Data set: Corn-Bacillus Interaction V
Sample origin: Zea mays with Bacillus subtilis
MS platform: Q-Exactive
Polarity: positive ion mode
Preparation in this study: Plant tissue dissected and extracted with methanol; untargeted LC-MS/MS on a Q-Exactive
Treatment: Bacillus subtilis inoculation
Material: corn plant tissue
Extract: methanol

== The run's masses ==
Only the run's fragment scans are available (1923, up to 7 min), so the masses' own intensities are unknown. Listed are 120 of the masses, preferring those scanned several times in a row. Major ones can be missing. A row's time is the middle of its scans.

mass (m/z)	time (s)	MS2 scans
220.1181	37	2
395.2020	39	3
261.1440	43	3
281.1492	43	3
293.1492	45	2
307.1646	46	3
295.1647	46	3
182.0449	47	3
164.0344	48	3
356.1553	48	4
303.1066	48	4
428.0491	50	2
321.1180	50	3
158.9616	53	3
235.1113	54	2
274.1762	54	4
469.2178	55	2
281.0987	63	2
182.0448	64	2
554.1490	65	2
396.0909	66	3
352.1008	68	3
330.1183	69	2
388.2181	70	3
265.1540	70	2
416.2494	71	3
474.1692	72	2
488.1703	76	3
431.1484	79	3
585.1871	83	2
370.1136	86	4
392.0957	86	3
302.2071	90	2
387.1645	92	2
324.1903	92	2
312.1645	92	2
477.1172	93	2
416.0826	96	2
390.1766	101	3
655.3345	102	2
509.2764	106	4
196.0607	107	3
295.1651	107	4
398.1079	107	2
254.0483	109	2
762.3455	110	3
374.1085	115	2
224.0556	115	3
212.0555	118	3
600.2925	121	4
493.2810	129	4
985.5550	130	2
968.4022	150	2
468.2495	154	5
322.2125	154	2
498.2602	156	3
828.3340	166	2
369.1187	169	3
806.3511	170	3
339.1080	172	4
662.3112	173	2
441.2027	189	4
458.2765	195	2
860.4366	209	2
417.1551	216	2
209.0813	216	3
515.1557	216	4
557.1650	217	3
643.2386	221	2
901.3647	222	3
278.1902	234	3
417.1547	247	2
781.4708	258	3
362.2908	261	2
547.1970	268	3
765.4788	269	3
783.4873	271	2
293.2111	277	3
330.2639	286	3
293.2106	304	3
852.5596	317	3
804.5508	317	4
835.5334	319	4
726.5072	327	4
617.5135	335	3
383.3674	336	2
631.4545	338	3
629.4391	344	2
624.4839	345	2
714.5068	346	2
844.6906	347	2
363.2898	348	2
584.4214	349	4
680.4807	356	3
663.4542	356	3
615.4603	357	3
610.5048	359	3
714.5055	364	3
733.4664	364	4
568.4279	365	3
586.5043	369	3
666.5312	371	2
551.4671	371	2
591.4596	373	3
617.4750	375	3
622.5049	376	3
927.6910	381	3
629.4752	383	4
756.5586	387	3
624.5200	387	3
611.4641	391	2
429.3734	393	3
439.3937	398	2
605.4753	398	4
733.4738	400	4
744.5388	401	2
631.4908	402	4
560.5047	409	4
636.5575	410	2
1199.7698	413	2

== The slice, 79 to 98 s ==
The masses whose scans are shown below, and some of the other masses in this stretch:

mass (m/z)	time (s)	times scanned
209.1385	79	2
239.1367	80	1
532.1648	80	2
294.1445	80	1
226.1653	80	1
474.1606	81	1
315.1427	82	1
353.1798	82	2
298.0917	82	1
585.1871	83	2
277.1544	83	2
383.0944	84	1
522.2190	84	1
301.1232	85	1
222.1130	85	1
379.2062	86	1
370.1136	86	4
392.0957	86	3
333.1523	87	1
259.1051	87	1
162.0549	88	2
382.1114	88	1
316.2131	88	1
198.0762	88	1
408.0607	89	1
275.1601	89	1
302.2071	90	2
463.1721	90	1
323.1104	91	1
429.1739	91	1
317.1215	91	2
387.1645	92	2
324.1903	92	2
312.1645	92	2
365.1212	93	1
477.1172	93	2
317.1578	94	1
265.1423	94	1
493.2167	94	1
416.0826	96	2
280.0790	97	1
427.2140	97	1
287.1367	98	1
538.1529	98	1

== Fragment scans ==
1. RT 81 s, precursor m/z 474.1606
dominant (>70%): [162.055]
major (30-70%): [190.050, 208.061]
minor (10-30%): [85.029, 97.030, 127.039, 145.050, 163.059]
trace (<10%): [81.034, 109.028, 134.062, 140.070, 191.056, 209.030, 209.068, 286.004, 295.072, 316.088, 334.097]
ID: Ion formula probably C20H28NO12+.
Fragment ions:
- 85.029: C4H5O2+
- 109.028: C6H5O2+
- 127.039: C6H7O3+
- 145.050: C6H9O4+
- 162.055: C9H8NO2+
- 190.050: C10H8NO3+
- 208.061: C10H10NO4+
- 209.030: C6H9O8+
- 334.097: C9H20NO12+

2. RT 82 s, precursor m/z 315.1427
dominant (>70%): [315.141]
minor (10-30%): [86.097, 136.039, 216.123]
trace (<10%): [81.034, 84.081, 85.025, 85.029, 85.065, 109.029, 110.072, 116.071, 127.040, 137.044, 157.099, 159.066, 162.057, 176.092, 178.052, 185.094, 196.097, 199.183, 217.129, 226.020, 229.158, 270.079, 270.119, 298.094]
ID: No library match. No formula scored well. Small ions: 109.029 C6H5O2+, 86.097 C5H12N+, 85.029 C4H5O2+.

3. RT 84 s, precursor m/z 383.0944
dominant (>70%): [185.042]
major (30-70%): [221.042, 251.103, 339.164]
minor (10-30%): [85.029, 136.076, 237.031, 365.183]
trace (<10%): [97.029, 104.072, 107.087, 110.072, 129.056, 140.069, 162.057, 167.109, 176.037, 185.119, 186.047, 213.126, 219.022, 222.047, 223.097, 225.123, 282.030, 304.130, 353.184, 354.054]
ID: Ion formula probably C15H20NaO10+.
Fragment ions:
- 85.029: C4H5O2+
- 97.029: C5H5O2+
- 129.056: C6H9O3+
- 185.042: C6H10NaO5+
- 221.042: C9H10NaO5+
- 223.097: C12H15O4+

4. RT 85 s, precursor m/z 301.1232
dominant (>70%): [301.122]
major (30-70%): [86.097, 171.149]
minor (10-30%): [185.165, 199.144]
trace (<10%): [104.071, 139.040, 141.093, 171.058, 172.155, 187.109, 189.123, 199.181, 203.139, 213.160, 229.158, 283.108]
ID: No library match. No formula scored well. Small ions: 104.071 C4H10NO2+, 86.097 C5H12N+.

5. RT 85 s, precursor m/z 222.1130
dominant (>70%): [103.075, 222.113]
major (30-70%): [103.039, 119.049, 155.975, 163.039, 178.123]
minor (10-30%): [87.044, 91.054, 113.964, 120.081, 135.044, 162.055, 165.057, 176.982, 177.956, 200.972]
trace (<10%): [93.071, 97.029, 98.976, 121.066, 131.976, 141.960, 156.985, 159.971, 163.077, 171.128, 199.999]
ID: Ion formula probably C12H16NO3+.
Fragment ions:
- 87.044: C4H7O2+
- 91.054: C7H7+
- 93.071: C7H9+
- 97.029: C5H5O2+
- 103.039: C4H7O3+
- 103.075: C5H11O2+
- 119.049: C8H7O+
- 120.081: C8H10N+
- 135.044: C8H7O2+ loss of C4H9NO
- 162.055: C9H8NO2+ loss of C3H8O
- 163.039: C9H7O3+ loss of C3H9N
- 178.123: C11H16NO+ loss of CO2
- 222.113: C12H16NO3+ precursor

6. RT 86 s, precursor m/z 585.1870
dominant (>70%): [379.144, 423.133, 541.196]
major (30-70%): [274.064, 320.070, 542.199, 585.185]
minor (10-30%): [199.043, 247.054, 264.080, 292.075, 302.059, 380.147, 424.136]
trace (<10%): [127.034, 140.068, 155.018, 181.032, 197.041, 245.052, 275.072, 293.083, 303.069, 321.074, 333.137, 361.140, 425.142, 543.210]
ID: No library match. No formula scored well. Neutral losses: CO2 to 541.196, C6H10O5 to 423.133.

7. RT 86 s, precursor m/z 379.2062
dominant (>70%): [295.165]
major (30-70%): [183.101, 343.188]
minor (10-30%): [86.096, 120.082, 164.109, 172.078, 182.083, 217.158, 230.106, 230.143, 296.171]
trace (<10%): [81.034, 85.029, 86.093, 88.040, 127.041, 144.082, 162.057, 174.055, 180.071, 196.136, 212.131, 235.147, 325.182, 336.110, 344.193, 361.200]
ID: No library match. No formula scored well. Small ions: 88.040 C3H6NO2+, 86.096 C5H12N+, 85.029 C4H5O2+, 81.034 C5H5O+.

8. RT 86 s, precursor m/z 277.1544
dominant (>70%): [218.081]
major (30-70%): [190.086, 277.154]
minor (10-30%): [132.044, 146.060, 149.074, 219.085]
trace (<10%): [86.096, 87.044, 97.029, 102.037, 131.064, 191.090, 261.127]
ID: Ion formula probably C15H21N2O3+.
Fragment ions:
- 132.044: C8H6NO+
- 146.060: C9H8NO+
- 190.086: C11H12NO2+ loss of C4H9NO
- 218.081: C12H12NO3+ loss of C3H9N
- 277.154: C15H21N2O3+ precursor
Ranked candidates for C15H21N2O3 [M]+:
- C[N+](C)(C)CCOC(=O)CC1C(=O)Nc2ccccc21 (in silico) 0.13
- none of these 0.87

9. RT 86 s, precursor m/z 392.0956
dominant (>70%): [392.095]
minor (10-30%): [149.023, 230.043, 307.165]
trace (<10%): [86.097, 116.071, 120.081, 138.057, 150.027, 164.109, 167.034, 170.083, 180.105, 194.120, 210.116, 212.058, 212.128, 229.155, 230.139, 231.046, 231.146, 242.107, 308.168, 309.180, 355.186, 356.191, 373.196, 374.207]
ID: The ion is C16H19NNaO9+. This ion alone may not settle the call.

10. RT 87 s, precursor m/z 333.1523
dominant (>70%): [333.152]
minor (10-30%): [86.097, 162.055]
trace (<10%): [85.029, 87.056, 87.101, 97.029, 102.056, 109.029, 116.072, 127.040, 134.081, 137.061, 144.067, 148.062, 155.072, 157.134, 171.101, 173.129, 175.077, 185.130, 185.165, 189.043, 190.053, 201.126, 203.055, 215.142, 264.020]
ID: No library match. No formula scored well. Small ions: 134.081 C5H12NO3+, 116.072 C5H10NO2+, 109.029 C6H5O2+, 102.056 C4H8NO2+, 86.097 C5H12N+, 85.029 C4H5O2+.

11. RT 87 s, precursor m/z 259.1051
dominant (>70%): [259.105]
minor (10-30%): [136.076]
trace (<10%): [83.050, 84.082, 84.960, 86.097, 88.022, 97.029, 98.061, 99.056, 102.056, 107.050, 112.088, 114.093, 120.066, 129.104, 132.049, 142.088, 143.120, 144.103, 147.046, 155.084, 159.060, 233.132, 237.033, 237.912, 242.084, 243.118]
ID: C12H16N2NaO3+; most likely C12H16N2O3 as [M+Na]+. No structure assigned. Likely class: Carboxylic acids and derivatives. This ion alone may not settle the call.
Fragment ions:
- 83.050: C5H7O+
- 84.082: C5H10N+
- 86.097: C5H12N+
- 98.061: C5H8NO+
- 99.056: C4H7N2O+
- 102.056: C4H8NO2+
- 120.066: C4H10NO3+
- 136.076: C8H10NO+
- 259.105: C12H16N2NaO3+ precursor

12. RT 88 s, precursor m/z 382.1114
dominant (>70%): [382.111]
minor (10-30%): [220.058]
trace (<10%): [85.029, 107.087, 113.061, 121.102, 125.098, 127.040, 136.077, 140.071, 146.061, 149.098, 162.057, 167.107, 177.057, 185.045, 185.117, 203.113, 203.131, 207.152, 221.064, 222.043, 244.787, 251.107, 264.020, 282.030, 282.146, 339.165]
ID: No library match. No formula scored well. Neutral losses: C6H10O5 to 220.058. Small ions: 85.029 C4H5O2+.

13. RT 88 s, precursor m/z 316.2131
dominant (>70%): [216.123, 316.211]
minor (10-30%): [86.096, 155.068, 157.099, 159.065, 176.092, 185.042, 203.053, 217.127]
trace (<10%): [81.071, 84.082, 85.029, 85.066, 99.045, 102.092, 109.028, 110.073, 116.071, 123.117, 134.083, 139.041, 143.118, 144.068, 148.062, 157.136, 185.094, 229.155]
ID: C16H30NO5+; most likely C16H29NO5 as [M+H]+. No structure assigned.
Fragment ions:
- 81.071: C6H9+
- 84.082: C5H10N+
- 85.029: C4H5O2+
- 85.066: C5H9O+
- 86.096: C5H12N+
- 99.045: C5H7O2+
- 109.028: C6H5O2+
- 116.071: C5H10NO2+
- 123.117: C9H15+
- 159.065: C7H11O4+
- 176.092: C7H14NO4+
- 216.123: C10H18NO4+
- 316.211: C16H30NO5+ precursor
Ranked candidates for C16H29NO5 [M+H]+:
- COC(=O)CCC(=O)OCCN1C(C)(C)CC(O)CC1(C)C 0.38
- C=C(CC(=O)OC)OOCCN1C(C)(C)CC(O)CC1(C)C 0.10
- none of these 0.52

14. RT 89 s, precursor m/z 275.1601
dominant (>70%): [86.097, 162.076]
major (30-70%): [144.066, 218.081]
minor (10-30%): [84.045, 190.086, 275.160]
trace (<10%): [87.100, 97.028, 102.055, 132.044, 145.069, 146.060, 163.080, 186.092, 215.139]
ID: C12H23N2O5+; most likely C12H22N2O5 as [M+H]+. No structure assigned. Likely class: Carboxylic acids and derivatives.
Fragment ions:
- 84.045: C4H6NO+
- 86.097: C5H12N+
- 102.055: C4H8NO2+
- 132.044: C8H6NO+
- 144.066: C6H10NO3+
- 146.060: C9H8NO+
- 162.076: C6H12NO4+
- 190.086: C11H12NO2+
- 275.160: C12H23N2O5+ precursor

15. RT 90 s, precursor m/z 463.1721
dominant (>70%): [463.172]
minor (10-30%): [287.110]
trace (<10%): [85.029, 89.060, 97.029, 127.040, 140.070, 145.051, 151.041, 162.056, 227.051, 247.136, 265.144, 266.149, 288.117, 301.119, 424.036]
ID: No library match. No formula scored well. Neutral losses: C6H10O5 to 301.119. Small ions: 127.040 C6H7O3+, 85.029 C4H5O2+.

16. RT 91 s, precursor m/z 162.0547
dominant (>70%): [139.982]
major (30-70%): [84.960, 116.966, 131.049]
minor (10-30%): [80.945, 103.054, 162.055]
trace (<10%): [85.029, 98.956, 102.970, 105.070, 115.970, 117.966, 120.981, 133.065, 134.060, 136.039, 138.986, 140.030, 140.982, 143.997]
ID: Ion formula probably C9H8NO2+. Possibly formed in the source. Some main peaks are unassigned, so the spectrum may be mixed.

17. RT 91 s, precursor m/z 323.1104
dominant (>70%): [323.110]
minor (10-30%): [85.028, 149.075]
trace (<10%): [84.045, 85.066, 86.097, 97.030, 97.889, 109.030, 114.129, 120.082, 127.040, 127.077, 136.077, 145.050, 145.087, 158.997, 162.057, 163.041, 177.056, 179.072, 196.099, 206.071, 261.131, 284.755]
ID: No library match. No formula scored well. Small ions: 114.129 C7H16N+, 86.097 C5H12N+, 85.028 C4H5O2+, 84.045 C4H6NO+.

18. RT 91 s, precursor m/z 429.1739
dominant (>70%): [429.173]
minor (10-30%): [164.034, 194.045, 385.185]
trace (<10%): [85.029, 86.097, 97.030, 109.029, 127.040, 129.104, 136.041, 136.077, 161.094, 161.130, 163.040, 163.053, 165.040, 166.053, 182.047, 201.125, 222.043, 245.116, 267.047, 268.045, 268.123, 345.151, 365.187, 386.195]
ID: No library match. No formula scored well. Neutral losses: CO2 to 385.185. Small ions: 109.029 C6H5O2+, 86.097 C5H12N+, 85.029 C4H5O2+.

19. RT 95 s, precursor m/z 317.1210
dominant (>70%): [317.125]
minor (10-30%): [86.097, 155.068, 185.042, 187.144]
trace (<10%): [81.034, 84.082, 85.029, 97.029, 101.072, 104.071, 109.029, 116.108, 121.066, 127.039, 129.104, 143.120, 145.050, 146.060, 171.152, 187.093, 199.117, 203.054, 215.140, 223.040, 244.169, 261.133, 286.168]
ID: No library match. No formula scored well. Neutral losses: C6H10O5 to 155.068. Small ions: 116.108 C6H14NO+, 109.029 C6H5O2+, 104.071 C4H10NO2+, 101.072 C4H9N2O+, 86.097 C5H12N+, 85.029 C4H5O2+, 84.082 C5H10N+, 81.034 C5H5O+.

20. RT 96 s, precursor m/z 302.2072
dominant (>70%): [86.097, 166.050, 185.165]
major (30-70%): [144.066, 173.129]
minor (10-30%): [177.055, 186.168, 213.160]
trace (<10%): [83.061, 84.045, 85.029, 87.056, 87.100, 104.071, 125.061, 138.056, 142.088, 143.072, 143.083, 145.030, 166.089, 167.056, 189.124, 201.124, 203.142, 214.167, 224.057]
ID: Ion formula probably C14H28N3O4+. This scan alone may not settle the call.
Fragment ions:
- 84.045: C4H6NO+
- 86.097: C5H12N+
- 87.056: C3H7N2O+
- 104.071: C4H10NO2+
- 144.066: C6H10NO3+
- 166.050: C8H8NO3+
- 173.129: C8H17N2O2+
- 185.165: C10H21N2O+
- 189.124: C8H17N2O3+
- 201.124: C9H17N2O3+
- 213.160: C11H21N2O2+ loss of C3H7NO2

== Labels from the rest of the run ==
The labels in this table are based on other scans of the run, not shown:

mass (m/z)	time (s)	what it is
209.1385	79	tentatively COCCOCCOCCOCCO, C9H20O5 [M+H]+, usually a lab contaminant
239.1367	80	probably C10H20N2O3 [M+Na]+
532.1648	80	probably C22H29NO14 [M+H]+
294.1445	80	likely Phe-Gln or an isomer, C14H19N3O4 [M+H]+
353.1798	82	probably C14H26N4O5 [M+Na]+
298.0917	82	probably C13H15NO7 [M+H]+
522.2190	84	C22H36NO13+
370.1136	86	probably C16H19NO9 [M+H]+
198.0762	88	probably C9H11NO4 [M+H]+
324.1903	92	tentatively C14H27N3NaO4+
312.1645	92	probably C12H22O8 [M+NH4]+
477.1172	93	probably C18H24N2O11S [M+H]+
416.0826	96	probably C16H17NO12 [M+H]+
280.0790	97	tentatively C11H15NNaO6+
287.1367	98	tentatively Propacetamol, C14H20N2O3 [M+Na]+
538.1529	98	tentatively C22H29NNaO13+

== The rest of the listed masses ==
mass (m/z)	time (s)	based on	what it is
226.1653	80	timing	probably [M+NH4]+ of the molecule that gives 209.1385 (tentatively COCCOCCOCCOCCO), usually a lab contaminant
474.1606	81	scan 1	tentatively C20H28NO12+
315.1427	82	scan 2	no label
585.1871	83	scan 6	no label
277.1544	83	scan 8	tentatively C15H21N2O3+
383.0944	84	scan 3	tentatively C15H20NaO10+
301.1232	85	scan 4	no label
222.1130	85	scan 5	tentatively C12H16NO3+
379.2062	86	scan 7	no label
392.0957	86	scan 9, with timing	probably [M+Na]+ of the molecule that gives 370.1136 (C16H19NO9)
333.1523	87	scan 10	no label
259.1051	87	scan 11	probably C12H16N2O3 [M+Na]+
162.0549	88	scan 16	tentatively C9H8NO2+ (the spectrum may be mixed)
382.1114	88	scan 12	no label
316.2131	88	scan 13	probably C16H29NO5 [M+H]+
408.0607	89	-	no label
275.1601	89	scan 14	probably C12H22N2O5 [M+H]+
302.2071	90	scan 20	tentatively C14H28N3O4+
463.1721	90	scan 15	no label
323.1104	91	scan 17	no label
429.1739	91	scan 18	no label
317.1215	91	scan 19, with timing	probably [M+Na]+ of the molecule that gives 312.1645 (C12H22O8)
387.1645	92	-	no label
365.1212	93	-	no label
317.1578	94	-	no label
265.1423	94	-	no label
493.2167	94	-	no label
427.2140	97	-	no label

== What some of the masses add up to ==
- At 79 s, 2 masses probably come from one molecule, tentatively COCCOCCOCCOCCO (C9H20O5), usually a lab contaminant: 209.1385 [M+H]+ and 226.1653 [M+NH4]+.
- At 86 s, 2 masses probably come from one molecule, C16H19NO9: 370.1136 [M+H]+ and 392.0957 [M+Na]+.
- At 92 s, 2 masses probably come from one molecule, C12H22O8: 312.1645 [M+NH4]+ and 317.1215 [M+Na]+.